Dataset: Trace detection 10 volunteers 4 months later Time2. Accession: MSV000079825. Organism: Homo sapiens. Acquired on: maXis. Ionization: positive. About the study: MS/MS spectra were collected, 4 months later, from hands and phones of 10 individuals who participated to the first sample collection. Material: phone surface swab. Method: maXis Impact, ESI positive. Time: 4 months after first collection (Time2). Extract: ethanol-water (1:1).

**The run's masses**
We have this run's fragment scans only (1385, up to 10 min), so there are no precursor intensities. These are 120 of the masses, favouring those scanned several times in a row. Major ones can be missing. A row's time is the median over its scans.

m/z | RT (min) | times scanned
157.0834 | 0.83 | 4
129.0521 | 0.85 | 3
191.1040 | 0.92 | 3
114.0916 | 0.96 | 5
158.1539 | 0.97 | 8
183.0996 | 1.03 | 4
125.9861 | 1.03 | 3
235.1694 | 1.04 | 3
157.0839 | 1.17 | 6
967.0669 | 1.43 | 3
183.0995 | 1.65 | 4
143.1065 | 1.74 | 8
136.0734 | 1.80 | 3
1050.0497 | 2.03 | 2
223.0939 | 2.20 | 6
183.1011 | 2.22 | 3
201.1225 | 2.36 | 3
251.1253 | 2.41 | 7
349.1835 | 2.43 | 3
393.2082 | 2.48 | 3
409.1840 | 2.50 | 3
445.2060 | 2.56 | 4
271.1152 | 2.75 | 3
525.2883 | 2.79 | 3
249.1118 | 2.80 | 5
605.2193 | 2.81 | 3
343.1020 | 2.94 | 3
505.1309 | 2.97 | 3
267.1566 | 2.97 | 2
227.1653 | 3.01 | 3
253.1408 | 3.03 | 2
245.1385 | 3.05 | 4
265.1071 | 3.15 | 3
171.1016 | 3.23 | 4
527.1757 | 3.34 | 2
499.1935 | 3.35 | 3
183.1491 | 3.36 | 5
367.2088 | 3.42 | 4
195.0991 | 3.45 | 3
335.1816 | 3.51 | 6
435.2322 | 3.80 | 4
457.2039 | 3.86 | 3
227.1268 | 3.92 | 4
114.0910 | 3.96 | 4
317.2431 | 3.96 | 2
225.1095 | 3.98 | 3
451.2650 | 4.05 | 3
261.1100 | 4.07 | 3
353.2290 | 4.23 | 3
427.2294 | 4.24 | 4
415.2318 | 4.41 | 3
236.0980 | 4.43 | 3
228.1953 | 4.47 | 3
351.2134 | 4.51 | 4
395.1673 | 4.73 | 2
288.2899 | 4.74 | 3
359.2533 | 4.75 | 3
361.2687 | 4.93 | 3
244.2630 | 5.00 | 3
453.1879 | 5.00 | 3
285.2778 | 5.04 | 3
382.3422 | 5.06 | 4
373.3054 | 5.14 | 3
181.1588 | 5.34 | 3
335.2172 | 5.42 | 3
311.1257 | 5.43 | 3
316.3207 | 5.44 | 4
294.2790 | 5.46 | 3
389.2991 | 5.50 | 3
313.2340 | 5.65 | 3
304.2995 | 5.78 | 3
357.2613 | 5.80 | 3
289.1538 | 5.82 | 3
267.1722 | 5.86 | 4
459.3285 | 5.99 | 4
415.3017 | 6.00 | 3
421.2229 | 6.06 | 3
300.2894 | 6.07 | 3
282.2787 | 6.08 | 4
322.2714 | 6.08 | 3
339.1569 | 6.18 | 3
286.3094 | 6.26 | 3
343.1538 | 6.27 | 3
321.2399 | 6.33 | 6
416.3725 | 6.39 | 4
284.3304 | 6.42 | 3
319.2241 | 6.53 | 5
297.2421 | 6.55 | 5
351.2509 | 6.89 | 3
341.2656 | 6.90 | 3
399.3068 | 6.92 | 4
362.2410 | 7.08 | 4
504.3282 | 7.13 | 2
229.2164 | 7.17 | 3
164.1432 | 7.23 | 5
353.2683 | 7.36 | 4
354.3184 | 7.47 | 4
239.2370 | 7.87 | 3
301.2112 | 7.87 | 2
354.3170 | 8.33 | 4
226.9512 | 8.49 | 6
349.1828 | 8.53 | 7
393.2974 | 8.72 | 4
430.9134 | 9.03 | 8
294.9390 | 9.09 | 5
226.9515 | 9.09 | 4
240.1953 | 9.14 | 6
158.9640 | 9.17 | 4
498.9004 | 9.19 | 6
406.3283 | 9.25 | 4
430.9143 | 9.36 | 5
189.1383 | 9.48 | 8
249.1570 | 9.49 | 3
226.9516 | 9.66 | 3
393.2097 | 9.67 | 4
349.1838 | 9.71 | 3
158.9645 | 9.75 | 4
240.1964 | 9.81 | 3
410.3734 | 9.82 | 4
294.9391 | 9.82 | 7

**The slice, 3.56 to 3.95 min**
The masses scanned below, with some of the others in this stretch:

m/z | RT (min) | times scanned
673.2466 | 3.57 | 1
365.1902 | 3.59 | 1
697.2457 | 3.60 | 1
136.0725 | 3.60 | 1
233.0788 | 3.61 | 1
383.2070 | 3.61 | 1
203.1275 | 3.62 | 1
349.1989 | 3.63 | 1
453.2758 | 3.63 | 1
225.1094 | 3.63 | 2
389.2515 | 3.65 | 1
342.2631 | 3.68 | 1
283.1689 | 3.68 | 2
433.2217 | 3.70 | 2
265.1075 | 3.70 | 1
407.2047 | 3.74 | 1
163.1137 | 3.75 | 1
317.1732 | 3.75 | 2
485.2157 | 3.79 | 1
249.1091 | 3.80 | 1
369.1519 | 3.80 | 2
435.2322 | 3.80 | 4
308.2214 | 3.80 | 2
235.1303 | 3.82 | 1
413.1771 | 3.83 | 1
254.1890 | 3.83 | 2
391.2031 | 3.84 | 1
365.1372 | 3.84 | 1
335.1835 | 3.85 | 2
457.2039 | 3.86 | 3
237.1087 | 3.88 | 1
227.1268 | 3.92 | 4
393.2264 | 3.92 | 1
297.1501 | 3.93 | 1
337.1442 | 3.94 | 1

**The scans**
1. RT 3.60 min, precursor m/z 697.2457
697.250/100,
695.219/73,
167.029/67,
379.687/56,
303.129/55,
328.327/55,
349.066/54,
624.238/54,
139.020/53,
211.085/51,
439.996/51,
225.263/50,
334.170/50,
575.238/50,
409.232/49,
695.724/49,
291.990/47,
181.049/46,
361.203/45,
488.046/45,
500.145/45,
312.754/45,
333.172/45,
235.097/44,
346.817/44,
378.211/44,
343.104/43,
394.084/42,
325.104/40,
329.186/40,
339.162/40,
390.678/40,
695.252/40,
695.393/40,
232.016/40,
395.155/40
Best ion formula, uncertain: C34H42NaO14+. Another ion of the same compound would help confirm this.
Peak formulas, by exact mass: 697.250 precursor | 575.238 C26H39O14+ (C8H3Na lost) | 409.232 C24H34NaO4+ | 361.203 C21H29O5+ | 343.104 C15H19O9+ | 333.172 C19H25O5+ | 303.129 C10H23O10+ | 235.097 C13H15O4+ | 181.049 C9H9O4+

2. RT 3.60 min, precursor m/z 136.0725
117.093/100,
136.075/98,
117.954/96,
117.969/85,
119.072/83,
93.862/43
Best ion formula, uncertain: C6H11NNaO+. Another ion of the same compound would help confirm this.

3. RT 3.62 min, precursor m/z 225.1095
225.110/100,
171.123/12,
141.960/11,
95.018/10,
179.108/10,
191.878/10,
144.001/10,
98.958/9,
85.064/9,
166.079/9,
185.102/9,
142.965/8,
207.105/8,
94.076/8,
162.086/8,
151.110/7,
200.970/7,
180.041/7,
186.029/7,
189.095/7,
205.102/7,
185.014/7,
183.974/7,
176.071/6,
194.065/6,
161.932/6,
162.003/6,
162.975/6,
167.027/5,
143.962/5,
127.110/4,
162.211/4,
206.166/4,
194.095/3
Ion formula C10H18NaO4+; adduct and structure open. Another ion of the same compound would help confirm this.

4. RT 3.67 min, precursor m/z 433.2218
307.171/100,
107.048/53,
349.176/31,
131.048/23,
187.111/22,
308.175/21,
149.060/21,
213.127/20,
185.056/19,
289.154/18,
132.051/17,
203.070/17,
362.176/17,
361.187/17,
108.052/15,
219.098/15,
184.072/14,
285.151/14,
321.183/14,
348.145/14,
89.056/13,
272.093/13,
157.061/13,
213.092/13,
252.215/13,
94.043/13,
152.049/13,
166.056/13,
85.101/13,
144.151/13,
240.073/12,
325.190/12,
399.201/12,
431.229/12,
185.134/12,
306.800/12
Likely formula C24H32O7 ([M+H]+, ion C24H33O7+). This scan alone may not settle the call.
Peak formulas, by exact mass: 349.176 C23H25O3+ | 321.183 C22H25O2+ | 307.171 C21H23O2+ | 285.151 C18H21O3+ (C6H12O4 lost) | 213.127 C15H17O+ | 213.092 C14H13O2+ | 203.070 C12H11O3+ | 187.111 C13H15O+ | 185.134 C14H17+ | 149.060 C9H9O2+ | 131.048 C9H7O+ | 107.048 C7H7O+ | 85.101 C6H13+

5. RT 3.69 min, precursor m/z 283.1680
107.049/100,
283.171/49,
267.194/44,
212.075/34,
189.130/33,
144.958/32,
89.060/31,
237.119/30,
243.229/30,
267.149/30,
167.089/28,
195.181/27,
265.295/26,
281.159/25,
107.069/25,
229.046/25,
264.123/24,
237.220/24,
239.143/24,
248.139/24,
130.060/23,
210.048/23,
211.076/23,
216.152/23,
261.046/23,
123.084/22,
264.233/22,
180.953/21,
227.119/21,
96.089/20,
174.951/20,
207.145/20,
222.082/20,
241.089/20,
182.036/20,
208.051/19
Best ion formula, uncertain: C19H23O2+. This scan alone may not settle the call. Much of the strong signal is not assigned to this ion.

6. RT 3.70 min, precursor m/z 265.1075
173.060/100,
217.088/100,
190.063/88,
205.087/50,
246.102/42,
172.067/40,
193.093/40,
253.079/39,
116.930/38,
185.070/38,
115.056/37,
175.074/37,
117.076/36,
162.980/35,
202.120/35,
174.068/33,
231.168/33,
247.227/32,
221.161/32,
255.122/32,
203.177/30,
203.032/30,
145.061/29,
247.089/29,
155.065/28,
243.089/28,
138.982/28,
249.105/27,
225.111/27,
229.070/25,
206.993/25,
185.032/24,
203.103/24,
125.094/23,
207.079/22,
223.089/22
Best ion formula, uncertain: C14H17O5+. Much of the strong signal is not assigned to this ion.

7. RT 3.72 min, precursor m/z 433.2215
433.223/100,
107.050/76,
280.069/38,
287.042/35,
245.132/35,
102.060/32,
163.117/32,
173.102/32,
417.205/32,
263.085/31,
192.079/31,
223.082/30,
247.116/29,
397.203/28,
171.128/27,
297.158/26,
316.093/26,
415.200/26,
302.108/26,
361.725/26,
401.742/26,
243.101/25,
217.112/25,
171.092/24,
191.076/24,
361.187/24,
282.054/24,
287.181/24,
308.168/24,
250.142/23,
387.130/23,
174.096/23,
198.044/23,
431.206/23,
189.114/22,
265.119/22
Ion formula C24H33O7+; adduct and structure open. This scan alone may not settle the call. Much of the strong signal is not assigned to this ion.

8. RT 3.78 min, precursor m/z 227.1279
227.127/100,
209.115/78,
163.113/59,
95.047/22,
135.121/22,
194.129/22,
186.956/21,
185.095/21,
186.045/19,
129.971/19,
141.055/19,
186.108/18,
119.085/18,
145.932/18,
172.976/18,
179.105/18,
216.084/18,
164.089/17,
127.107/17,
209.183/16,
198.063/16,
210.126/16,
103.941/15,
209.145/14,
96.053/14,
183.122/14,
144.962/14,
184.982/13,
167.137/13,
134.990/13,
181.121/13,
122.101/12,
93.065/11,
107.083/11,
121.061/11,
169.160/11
Best ion formula, uncertain: C12H19O4+. Much of the strong signal is not assigned to this ion.

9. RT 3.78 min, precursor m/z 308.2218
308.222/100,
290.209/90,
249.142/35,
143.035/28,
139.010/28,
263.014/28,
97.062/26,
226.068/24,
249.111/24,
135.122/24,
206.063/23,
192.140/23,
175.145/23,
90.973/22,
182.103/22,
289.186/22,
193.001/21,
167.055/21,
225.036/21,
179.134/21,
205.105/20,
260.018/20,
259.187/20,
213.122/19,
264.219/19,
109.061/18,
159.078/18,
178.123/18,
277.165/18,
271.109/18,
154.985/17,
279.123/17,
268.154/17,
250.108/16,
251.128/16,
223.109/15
Best ion formula, uncertain: C18H30NO3+. This scan alone may not settle the call. Much of the strong signal is not assigned to this ion.

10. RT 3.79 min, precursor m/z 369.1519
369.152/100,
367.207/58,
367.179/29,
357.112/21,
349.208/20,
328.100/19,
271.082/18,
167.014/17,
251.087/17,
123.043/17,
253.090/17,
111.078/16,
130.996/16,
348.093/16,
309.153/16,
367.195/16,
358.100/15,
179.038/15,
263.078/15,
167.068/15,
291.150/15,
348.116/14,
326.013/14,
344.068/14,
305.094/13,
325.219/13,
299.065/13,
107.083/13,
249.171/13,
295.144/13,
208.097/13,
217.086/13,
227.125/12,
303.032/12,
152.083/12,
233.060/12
Best ion formula, uncertain: C16H26NaO8+. Another ion of the same compound would help confirm this.

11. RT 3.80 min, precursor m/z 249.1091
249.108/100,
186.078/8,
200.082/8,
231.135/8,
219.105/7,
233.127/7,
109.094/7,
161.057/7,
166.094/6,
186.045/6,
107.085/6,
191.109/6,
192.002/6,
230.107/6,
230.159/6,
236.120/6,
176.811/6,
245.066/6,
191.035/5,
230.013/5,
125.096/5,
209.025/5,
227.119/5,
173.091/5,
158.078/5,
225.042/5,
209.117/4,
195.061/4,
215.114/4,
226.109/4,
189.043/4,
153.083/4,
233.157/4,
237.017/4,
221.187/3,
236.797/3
Best ion formula, uncertain: C12H18NaO4+. Another ion of the same compound would help confirm this.

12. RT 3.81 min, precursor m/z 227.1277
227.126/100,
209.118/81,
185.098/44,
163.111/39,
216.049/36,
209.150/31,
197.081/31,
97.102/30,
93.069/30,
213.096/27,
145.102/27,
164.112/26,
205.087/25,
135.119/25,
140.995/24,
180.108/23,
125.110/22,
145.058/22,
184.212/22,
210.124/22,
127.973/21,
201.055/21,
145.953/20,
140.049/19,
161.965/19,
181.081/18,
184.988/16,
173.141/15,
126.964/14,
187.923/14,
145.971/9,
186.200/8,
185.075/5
Best ion formula, uncertain: C12H19O4+. Much of the strong signal is not assigned to this ion.

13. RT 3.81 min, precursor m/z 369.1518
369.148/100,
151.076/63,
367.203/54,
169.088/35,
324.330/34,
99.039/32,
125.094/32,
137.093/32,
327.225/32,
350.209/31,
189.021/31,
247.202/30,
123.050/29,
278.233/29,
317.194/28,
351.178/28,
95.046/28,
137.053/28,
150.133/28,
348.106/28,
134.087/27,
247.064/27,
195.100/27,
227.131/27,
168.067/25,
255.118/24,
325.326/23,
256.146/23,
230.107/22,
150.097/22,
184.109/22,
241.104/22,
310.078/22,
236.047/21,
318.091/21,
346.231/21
Ion formula C16H26NaO8+; adduct and structure open. Another ion of the same compound would help confirm this. Much of the strong signal is not assigned to this ion.

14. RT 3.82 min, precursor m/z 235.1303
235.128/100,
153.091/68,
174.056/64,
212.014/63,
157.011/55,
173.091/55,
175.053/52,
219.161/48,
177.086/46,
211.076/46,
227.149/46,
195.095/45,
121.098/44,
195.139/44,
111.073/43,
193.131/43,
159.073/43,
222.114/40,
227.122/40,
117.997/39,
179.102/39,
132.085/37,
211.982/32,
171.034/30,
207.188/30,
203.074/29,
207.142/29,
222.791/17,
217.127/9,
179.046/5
Best ion formula, uncertain: C12H20NaO3+. Another ion of the same compound would help confirm this. Much of the strong signal is not assigned to this ion.

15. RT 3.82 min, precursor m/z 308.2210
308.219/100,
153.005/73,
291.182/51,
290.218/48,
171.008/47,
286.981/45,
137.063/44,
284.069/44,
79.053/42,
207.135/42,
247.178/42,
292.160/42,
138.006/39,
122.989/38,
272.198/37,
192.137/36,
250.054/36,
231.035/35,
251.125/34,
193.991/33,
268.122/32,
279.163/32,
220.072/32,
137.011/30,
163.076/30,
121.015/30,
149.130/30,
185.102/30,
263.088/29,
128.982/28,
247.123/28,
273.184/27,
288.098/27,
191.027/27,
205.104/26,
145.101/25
Best ion formula, uncertain: C18H30NO3+. This scan alone may not settle the call. Much of the strong signal is not assigned to this ion.

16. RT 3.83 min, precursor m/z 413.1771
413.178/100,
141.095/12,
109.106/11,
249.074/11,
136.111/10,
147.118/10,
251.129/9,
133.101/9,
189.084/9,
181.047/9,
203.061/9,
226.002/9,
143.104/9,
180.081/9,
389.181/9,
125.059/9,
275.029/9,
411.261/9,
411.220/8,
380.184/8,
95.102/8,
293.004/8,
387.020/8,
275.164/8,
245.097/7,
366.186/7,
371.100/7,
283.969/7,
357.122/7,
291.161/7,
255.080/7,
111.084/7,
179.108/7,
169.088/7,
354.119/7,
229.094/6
Best ion formula, uncertain: C18H30NaO9+. Another ion of the same compound would help confirm this.

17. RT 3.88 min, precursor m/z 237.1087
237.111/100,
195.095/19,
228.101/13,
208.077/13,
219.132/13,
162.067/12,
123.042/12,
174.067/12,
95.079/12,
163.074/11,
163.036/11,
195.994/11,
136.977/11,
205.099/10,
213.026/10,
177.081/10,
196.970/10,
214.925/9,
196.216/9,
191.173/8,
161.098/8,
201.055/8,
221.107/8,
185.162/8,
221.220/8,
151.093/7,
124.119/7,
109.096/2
Best ion formula, uncertain: C11H18NaO4+. Another ion of the same compound would help confirm this.

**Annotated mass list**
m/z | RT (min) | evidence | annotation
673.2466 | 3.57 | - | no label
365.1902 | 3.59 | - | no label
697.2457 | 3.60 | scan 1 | tentatively C34H42NaO14+
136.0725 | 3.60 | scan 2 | tentatively C6H11NNaO+
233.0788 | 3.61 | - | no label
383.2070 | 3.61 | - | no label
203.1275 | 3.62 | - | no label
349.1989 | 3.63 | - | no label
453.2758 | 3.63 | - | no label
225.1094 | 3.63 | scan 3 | probably C10H18NaO4+
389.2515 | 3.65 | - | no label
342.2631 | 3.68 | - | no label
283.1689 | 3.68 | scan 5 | tentatively C19H23O2+ (the spectrum may be mixed)
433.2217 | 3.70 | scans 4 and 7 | probably C24H32O7 [M+H]+
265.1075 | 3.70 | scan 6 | tentatively C14H17O5+ (the spectrum may be mixed)
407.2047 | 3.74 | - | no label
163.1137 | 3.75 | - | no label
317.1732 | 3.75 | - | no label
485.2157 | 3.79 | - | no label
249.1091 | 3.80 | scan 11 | tentatively C12H18NaO4+
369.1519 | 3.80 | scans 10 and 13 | tentatively C16H26NaO8+
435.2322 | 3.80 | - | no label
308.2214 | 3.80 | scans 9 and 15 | tentatively C18H30NO3+ (the spectrum may be mixed)
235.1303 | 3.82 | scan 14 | tentatively C12H20NaO3+ (the spectrum may be mixed)
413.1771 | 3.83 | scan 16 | tentatively C18H30NaO9+
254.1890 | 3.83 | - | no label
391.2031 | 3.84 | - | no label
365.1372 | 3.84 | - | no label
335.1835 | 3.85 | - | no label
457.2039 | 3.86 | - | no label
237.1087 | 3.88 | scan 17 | tentatively C11H18NaO4+
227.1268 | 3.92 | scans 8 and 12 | tentatively C12H19O4+ (the spectrum may be mixed)
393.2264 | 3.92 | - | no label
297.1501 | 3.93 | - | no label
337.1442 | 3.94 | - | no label